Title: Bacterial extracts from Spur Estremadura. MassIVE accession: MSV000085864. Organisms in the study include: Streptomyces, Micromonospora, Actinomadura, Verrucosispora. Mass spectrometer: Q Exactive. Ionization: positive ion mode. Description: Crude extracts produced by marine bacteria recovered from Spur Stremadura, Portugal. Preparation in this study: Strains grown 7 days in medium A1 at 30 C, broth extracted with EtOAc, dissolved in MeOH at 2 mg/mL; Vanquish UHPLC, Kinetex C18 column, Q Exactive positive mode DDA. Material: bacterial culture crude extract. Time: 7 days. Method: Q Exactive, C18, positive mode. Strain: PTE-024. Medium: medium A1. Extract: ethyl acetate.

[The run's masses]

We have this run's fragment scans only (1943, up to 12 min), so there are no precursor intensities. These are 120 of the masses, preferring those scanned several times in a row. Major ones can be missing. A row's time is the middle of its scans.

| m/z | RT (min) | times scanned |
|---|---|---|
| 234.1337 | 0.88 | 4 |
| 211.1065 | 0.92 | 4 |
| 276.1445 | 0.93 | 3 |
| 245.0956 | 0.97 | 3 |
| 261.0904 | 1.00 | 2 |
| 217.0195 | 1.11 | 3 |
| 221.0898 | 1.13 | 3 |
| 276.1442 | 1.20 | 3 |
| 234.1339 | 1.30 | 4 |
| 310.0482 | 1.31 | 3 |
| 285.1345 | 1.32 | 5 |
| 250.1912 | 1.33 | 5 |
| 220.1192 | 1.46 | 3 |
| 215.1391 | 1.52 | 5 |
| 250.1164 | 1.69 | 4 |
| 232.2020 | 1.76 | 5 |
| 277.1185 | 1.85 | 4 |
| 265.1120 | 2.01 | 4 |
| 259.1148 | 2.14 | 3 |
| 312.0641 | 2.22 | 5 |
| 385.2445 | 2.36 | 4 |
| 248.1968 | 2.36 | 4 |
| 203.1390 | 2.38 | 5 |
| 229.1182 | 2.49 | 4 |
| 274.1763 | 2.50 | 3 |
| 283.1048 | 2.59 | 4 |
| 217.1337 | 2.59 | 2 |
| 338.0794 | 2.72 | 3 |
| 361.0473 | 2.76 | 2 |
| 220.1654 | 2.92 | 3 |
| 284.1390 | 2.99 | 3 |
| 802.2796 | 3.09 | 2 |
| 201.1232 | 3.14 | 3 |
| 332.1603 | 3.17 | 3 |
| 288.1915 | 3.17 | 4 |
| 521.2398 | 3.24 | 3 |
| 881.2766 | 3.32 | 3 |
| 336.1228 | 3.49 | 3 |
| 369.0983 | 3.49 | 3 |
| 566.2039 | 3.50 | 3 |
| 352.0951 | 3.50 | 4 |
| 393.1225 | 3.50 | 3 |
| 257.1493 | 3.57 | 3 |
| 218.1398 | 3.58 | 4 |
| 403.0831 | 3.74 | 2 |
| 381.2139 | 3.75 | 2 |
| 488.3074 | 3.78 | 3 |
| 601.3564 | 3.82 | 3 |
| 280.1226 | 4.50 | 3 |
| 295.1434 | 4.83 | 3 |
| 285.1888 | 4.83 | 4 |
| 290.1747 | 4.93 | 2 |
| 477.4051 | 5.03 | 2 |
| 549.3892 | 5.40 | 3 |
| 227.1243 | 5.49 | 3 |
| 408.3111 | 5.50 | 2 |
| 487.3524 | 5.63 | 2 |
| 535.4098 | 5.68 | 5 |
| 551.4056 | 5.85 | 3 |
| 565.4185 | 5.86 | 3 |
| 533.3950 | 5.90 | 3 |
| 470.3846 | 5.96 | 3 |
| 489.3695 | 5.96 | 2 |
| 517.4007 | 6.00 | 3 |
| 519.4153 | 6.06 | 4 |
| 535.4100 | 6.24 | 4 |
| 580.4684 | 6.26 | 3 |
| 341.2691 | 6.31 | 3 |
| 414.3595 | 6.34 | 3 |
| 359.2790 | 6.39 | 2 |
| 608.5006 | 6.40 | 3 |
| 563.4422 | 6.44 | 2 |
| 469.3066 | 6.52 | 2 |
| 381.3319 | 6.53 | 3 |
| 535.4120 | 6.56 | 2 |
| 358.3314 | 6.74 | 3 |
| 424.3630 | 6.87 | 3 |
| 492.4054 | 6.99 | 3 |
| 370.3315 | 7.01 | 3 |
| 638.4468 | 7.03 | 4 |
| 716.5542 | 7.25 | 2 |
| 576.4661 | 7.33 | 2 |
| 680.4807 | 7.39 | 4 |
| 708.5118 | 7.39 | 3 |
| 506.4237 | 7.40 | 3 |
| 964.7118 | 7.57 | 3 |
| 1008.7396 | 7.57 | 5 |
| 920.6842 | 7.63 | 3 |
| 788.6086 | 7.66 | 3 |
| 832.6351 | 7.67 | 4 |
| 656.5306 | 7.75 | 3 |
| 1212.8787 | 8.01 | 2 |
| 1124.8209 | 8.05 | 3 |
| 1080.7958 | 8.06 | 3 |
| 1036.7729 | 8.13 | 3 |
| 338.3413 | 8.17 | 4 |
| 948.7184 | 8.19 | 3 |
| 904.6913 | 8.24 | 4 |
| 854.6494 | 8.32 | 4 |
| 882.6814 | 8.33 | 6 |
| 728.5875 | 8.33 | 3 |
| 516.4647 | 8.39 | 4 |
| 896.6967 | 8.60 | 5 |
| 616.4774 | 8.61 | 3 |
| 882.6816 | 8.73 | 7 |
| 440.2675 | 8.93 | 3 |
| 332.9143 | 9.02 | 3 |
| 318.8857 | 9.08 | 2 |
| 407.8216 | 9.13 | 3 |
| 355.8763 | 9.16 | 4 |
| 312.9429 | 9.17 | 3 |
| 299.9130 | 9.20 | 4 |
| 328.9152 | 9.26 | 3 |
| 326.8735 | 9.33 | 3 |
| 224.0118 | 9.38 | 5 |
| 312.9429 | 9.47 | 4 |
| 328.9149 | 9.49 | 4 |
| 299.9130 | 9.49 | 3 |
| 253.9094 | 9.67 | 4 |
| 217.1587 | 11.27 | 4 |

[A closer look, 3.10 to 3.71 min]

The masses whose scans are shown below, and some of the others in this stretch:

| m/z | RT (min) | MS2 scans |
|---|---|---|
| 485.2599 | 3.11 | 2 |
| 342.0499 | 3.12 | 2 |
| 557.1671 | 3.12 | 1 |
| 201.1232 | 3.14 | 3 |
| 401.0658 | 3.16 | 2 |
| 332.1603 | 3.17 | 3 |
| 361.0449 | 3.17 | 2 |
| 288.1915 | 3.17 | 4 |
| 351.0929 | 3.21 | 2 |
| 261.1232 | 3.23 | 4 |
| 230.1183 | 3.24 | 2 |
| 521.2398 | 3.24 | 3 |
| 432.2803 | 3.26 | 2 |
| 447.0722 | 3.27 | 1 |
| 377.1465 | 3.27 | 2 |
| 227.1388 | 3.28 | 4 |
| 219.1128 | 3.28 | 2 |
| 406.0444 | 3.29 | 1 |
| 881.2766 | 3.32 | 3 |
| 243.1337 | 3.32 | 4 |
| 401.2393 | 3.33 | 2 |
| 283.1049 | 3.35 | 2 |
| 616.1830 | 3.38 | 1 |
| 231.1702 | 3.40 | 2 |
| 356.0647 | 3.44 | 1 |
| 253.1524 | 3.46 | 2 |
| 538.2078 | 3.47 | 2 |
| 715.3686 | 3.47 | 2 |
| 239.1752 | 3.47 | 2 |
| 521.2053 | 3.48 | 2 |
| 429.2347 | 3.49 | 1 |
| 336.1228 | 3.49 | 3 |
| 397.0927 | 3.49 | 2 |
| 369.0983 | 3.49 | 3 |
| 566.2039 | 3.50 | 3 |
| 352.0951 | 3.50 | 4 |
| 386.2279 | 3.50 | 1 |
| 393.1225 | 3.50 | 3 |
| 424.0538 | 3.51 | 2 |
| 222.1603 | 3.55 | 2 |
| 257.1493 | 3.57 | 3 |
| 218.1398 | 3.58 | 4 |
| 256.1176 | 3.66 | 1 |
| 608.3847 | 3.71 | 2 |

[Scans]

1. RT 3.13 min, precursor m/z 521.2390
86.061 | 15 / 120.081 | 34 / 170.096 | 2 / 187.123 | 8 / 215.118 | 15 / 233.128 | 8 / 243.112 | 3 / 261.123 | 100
The ion is C28H33N4O6+. Likely class: Carboxylic acids and derivatives.
Assigned peaks:
261.123 = C14H17N2O3+
233.128 = C13H17N2O2+
215.118 = C13H15N2O+
187.123 = C12H15N2+
120.081 = C8H10N+
86.061 = C4H8NO+

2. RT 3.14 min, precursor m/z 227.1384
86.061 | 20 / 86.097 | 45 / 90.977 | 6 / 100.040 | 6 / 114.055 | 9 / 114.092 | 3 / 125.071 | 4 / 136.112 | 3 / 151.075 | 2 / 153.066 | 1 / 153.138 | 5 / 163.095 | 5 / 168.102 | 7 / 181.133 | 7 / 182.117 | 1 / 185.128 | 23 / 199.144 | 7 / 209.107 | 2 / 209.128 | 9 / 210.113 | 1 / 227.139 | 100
Level 3: C11H18N2O3 | [M+H]+ | cyclo(L-Leu-L-4-Hyp) or isomer | N12CC(O)CC1C(=O)NC(CC(C)C)C2=O. Belongs to Organic acids and derivatives / Carboxylic acids and derivatives.
Assigned peaks:
227.139 = C11H19N2O3+ precursor
199.144 = C10H19N2O2+ (loss of CO)
181.133 = C10H17N2O+ (loss of CH2O2)
153.138 = C9H17N2+ (loss of C2H2O3)
136.112 = C9H14N+ (loss of C2H5NO3)
114.092 = C6H12NO+
114.055 = C5H8NO2+
86.097 = C5H12N+
86.061 = C4H8NO+

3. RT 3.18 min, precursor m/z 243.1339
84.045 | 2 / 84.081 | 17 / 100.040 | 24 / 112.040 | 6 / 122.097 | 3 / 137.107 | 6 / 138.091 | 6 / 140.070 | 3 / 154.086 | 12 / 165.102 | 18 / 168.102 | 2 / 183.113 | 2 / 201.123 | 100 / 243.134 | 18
[M+H]+ of UNII-73HDP58ZFK (C11H18N2O4); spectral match. CC(=O)N(O)CCCCCN1C(=O)CCC1=O Ambiguous: CC(=O)N(O)CCCCCn1c(O)ccc1O fits too. Class: Organic acids and derivatives > Carboxylic acids and derivatives.
Assigned peaks:
243.134 = C11H19N2O4+ precursor
201.123 = C9H17N2O3+ (loss of C2H2O)
183.113 = C9H15N2O2+ (loss of C2H4O2)
168.102 = C9H14NO2+ (loss of C2H5NO2)
165.102 = C9H13N2O+ (loss of C2H6O3)
154.086 = C8H12NO2+ (loss of C3H7NO2)
140.070 = C7H10NO2+
138.091 = C8H12NO+
137.107 = C8H13N2+
122.097 = C8H12N+
112.040 = C5H6NO2+
100.040 = C4H6NO2+
84.081 = C5H10N+

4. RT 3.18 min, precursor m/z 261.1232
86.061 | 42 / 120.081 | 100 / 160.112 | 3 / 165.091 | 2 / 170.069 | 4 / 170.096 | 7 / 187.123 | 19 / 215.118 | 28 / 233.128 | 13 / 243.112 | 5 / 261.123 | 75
C14H16N2O3, [M+H]+: cyclo(-L-Phe-D-6-Hyp) or an isomer (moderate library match). O=C1C(Cc2ccccc2)NC(=O)C2(O)CCCN12. Class: Organic acids and derivatives / Carboxylic acids and derivatives.
Assigned peaks:
261.123 = C14H17N2O3+ precursor
215.118 = C13H15N2O+ (loss of CH2O2)
187.123 = C12H15N2+ (loss of C2H2O3)
170.096 = C12H12N+ (loss of C2H5NO3)
160.112 = C11H14N+
120.081 = C8H10N+
86.061 = C4H8NO+

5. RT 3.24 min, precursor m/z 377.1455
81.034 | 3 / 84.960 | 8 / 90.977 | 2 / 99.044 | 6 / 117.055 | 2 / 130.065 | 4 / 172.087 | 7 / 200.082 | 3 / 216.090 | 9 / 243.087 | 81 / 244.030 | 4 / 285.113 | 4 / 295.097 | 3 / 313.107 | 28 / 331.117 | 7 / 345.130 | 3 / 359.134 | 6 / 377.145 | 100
Likely Riboflavin, Cc1cc2nc3c(=O)[nH]c(=O)nc-3n(CC(O)C(O)C(O)CO)c2cc1C (C17H20N4O6, [M+H]+). Likely class: Pteridines and derivatives.
Assigned peaks:
377.145 = C17H21N4O6+ precursor
359.134 = C17H19N4O5+ (loss of H2O)
313.107 = C16H15N3O4+•
216.090 = C12H12N2O2+•
172.087 = C10H10N3+
130.065 = C9H8N+
99.044 = C5H7O2+
Chance of each structure for C17H20N4O6 [M+H]+:
Riboflavin, Cc1cc2nc3c(=O)[nH]c(=O)nc-3n(CC(O)C(O)C(O)CO)c2cc1C (0.82)
something else (0.18)

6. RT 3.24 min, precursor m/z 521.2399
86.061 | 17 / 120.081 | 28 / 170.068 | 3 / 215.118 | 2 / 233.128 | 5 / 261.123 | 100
The ion is C28H33N4O6+. Likely class: Carboxylic acids and derivatives.
Assigned peaks:
261.123 = C14H17N2O3+
233.128 = C13H17N2O2+
120.081 = C8H10N+
86.061 = C4H8NO+

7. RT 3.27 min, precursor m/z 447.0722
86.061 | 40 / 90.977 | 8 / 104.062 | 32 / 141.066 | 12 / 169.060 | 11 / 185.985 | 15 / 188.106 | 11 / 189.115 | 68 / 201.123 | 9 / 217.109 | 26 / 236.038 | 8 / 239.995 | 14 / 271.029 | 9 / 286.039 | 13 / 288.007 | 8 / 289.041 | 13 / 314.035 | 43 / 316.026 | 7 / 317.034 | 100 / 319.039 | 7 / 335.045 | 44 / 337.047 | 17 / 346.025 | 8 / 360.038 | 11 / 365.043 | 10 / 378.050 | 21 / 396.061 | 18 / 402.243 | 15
By mass alone: 169.060 C7H9N2O3+, 141.066 C6H9N2O2+, 86.061 C4H8NO+.

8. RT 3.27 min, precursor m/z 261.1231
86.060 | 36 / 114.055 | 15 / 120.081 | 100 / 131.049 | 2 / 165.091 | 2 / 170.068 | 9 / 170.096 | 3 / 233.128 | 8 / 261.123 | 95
The ion is C14H17N2O3+. Likely class: Carboxylic acids and derivatives.
Assigned peaks:
261.123 = C14H17N2O3+ precursor
233.128 = C13H17N2O2+ (loss of CO)
120.081 = C8H10N+
114.055 = C5H8NO2+
86.060 = C4H8NO+

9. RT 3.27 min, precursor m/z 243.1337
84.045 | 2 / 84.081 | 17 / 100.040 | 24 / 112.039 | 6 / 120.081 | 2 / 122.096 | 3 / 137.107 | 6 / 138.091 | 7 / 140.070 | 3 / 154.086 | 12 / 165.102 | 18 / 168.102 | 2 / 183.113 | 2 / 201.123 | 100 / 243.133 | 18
Level 2: UNII-73HDP58ZFK | C11H18N2O4 | [M+H]+ | CC(=O)N(O)CCCCCN1C(=O)CCC1=O The spectrum does not separate it from CC(=O)N(O)CCCCCn1c(O)ccc1O. Class: Organic acids and derivatives / Carboxylic acids and derivatives.
Assigned peaks:
243.133 = C11H19N2O4+ precursor
201.123 = C9H17N2O3+ (loss of C2H2O)
183.113 = C9H15N2O2+ (loss of C2H4O2)
168.102 = C9H14NO2+ (loss of C2H5NO2)
165.102 = C9H13N2O+ (loss of C2H6O3)
154.086 = C8H12NO2+ (loss of C3H7NO2)
140.070 = C7H10NO2+
138.091 = C8H12NO+
137.107 = C8H13N2+
122.096 = C8H12N+
112.039 = C5H6NO2+
100.040 = C4H6NO2+
84.081 = C5H10N+

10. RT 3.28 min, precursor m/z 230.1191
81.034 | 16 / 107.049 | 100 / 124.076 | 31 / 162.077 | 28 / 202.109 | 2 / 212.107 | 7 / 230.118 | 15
The ion is C14H16NO2+.
Assigned peaks:
230.118 = C14H16NO2+ precursor
212.107 = C14H14NO+ (loss of H2O)
124.076 = C7H10NO+
107.049 = C7H7O+
81.034 = C5H5O+

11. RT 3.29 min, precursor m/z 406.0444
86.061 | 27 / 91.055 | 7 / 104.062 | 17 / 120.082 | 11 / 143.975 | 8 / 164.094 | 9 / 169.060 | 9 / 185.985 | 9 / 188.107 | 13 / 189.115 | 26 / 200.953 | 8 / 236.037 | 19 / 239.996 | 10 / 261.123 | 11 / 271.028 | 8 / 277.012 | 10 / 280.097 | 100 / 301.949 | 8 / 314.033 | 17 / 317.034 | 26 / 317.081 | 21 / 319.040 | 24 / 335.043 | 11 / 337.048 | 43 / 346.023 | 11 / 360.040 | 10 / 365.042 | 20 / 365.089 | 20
Losses from the precursor: CH2O2 to 360.040, C2H4O2 to 346.023. By mass alone: 169.060 C7H9N2O3+, 120.082 C8H10N+, 91.055 C7H7+, 86.061 C4H8NO+.

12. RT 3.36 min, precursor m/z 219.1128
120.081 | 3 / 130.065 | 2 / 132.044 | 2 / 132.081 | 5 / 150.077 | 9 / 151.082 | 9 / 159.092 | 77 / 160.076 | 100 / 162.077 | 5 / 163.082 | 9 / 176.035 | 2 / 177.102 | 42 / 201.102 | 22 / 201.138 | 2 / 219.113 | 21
Likely formula C12H14N2O2 ([M+H]+, ion C12H15N2O2+). Likely class: Indoles and derivatives.
Assigned peaks:
219.113 = C12H15N2O2+ precursor
201.102 = C12H13N2O+ (loss of H2O)
177.102 = C10H13N2O+ (loss of C2H2O)
160.076 = C10H10NO+ (loss of C2H5NO)
159.092 = C10H11N2+ (loss of C2H4O2)
132.081 = C9H10N+ (loss of C3H5NO2)
Chance of each structure for C12H14N2O2 [M+H]+:
N-Acetylserotonin, CC(=O)NCCc1c[nH]c2ccc(O)cc12 (0.11)
3a-acetoxyl-1,2,3,3a,8,8a-hexahydropyrrolo-[2,3-b]indol, CC(=O)OC12CCNC1Nc1ccccc12 (0.03)
something else (0.86)

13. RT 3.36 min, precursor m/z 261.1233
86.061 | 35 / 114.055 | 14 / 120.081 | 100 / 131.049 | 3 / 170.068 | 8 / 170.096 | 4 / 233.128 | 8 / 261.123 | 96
The ion is C14H17N2O3+. Likely class: Carboxylic acids and derivatives.
Assigned peaks:
261.123 = C14H17N2O3+ precursor
233.128 = C13H17N2O2+ (loss of CO)
120.081 = C8H10N+
114.055 = C5H8NO2+
86.061 = C4H8NO+

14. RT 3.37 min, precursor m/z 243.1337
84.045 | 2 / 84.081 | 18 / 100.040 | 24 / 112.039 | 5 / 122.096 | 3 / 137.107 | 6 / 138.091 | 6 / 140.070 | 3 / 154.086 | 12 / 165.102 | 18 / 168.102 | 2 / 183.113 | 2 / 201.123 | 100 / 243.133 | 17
[M+H]+, C11H18N2O4, CC(=O)N(O)CCCCCN1C(=O)CCC1=O, UNII-73HDP58ZFK [level 2] Ambiguous: CC(=O)N(O)CCCCCn1c(O)ccc1O fits too. Belongs to Organic acids and derivatives > Carboxylic acids and derivatives.
Assigned peaks:
243.133 = C11H19N2O4+ precursor
201.123 = C9H17N2O3+ (loss of C2H2O)
183.113 = C9H15N2O2+ (loss of C2H4O2)
168.102 = C9H14NO2+ (loss of C2H5NO2)
165.102 = C9H13N2O+ (loss of C2H6O3)
154.086 = C8H12NO2+ (loss of C3H7NO2)
140.070 = C7H10NO2+
138.091 = C8H12NO+
137.107 = C8H13N2+
122.096 = C8H12N+
112.039 = C5H6NO2+
100.040 = C4H6NO2+
84.081 = C5H10N+

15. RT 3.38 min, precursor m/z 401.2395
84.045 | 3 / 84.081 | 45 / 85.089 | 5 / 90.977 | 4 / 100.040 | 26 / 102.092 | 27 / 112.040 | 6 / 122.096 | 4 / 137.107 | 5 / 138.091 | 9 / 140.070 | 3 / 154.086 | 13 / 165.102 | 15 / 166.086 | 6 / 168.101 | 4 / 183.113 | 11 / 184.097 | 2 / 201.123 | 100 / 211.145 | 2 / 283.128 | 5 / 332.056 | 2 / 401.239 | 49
Formula C18H32N4O6, ion [M+H]+. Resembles Bisucaberin (O=C1CCC(=O)N(O)CCCCCNC(=O)CCC(=O)N(O)CCCCCN1) but not peak for peak; possibly an isomer. Belongs to Phenylpropanoids and polyketides / Macrolactams.
Assigned peaks:
401.239 = C18H33N4O6+ precursor
283.128 = C13H19N2O5+
201.123 = C9H17N2O3+
184.097 = C9H14NO3+
183.113 = C9H15N2O2+
168.101 = C9H14NO2+
166.086 = C9H12NO2+
165.102 = C9H13N2O+
154.086 = C8H12NO2+
140.070 = C7H10NO2+
138.091 = C8H12NO+
137.107 = C8H13N2+
122.096 = C8H12N+
112.040 = C5H6NO2+
102.092 = C5H12NO+
100.040 = C4H6NO2+
84.081 = C5H10N+
84.045 = C4H6NO+

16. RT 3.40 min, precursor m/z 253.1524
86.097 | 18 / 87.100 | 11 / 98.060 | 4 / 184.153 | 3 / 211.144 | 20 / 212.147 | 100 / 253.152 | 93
The ion is C11H22N2NaO3+. This ion alone may not settle the call.

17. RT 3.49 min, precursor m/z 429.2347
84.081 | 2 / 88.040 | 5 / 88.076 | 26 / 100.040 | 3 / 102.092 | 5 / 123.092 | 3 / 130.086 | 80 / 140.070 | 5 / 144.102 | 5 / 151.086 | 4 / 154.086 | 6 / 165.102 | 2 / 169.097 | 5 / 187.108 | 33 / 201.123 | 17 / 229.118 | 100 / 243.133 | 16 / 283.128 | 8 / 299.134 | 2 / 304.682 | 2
Likely formula C19H32N4O7 ([M+H]+, ion C19H33N4O7+).
Assigned peaks:
283.128 = C13H19N2O5+
243.133 = C11H19N2O4+
229.118 = C10H17N2O4+
201.123 = C9H17N2O3+
187.108 = C8H15N2O3+
169.097 = C8H13N2O2+
154.086 = C8H12NO2+
144.102 = C7H14NO2+
140.070 = C7H10NO2+
130.086 = C6H12NO2+
102.092 = C5H12NO+
88.076 = C4H10NO+
88.040 = C3H6NO2+

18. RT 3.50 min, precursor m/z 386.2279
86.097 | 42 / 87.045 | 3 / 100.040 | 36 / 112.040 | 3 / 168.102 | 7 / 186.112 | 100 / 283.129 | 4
Likely formula C18H31N3O6 ([M+H]+, ion C18H32N3O6+).
Assigned peaks:
283.129 = C13H19N2O5+
186.112 = C9H16NO3+
168.102 = C9H14NO2+
100.040 = C4H6NO2+
86.097 = C5H12N+
Chance of each structure for C18H31N3O6 [M+H]+:
O=C1CCC(=O)OCCCCCNC(=O)CCC(=O)N(O)CCCCCN1 (in silico) (0.13)
something else (0.87)

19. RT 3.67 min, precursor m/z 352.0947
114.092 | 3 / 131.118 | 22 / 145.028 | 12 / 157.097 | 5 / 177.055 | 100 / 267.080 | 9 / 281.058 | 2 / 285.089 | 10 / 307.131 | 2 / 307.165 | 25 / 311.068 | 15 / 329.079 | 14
Reads as iron adduct ion (FeC14H22N3O4+). A better scan would help confirm this.

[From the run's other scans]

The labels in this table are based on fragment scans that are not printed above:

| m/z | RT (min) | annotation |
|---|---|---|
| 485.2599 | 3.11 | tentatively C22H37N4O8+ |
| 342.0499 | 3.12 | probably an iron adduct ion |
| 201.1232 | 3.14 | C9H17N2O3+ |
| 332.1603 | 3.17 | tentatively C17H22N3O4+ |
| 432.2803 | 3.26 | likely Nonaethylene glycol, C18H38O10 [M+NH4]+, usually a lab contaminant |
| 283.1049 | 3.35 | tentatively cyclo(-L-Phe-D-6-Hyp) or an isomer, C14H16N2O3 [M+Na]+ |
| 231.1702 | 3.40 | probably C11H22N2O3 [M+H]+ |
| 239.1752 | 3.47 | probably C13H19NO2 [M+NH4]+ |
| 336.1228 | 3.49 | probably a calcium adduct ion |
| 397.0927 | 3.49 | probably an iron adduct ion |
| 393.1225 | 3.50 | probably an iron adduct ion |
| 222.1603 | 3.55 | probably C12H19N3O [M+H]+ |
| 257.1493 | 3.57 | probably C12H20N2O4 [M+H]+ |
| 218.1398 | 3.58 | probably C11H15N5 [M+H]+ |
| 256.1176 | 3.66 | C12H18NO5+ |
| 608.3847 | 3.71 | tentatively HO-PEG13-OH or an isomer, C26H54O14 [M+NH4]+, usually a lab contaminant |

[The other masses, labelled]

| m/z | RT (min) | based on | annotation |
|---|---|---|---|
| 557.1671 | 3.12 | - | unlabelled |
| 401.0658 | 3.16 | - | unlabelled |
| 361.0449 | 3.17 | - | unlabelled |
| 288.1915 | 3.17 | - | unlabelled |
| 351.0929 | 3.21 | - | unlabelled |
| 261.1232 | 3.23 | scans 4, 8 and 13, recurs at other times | tentatively cyclo(-L-Phe-D-6-Hyp) or an isomer, C14H16N2O3 [M+H]+ (perhaps background, or a peak's tail) |
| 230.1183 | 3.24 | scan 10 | C14H16NO2+ |
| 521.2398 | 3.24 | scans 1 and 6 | C28H33N4O6+ |
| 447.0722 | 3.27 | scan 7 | unlabelled |
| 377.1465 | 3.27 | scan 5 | likely Riboflavin, C17H20N4O6 [M+H]+ |
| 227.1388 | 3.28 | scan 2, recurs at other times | tentatively cyclo(L-Leu-L-4-Hyp) or an isomer, C11H18N2O3 [M+H]+ (perhaps background, or a peak's tail) |
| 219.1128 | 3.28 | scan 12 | probably C12H14N2O2 [M+H]+ |
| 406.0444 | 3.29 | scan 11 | unlabelled |
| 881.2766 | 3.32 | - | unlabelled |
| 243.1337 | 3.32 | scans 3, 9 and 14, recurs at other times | putatively UNII-73HDP58ZFK or an isomer, C11H18N2O4 [M+H]+ (perhaps background, or a peak's tail) |
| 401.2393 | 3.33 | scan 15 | tentatively Bisucaberin or an isomer, C18H32N4O6 [M+H]+ |
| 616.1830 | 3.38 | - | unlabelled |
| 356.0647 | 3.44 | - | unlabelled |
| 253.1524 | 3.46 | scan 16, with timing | probably [M+Na]+ of the molecule that gives 231.1702 (C11H22N2O3) |
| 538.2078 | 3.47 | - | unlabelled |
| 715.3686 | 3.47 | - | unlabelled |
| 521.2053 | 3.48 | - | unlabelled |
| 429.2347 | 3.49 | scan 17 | probably C19H32N4O7 [M+H]+ |
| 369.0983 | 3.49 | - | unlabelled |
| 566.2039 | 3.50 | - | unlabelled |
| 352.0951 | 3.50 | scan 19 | probably an iron adduct ion |
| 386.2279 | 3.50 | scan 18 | probably C18H31N3O6 [M+H]+ |
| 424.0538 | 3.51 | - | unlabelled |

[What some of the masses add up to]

- At 3.40 min, 2 masses probably come from one molecule, C11H22N2O3: 231.1702 [M+H]+ and 253.1524 [M+Na]+.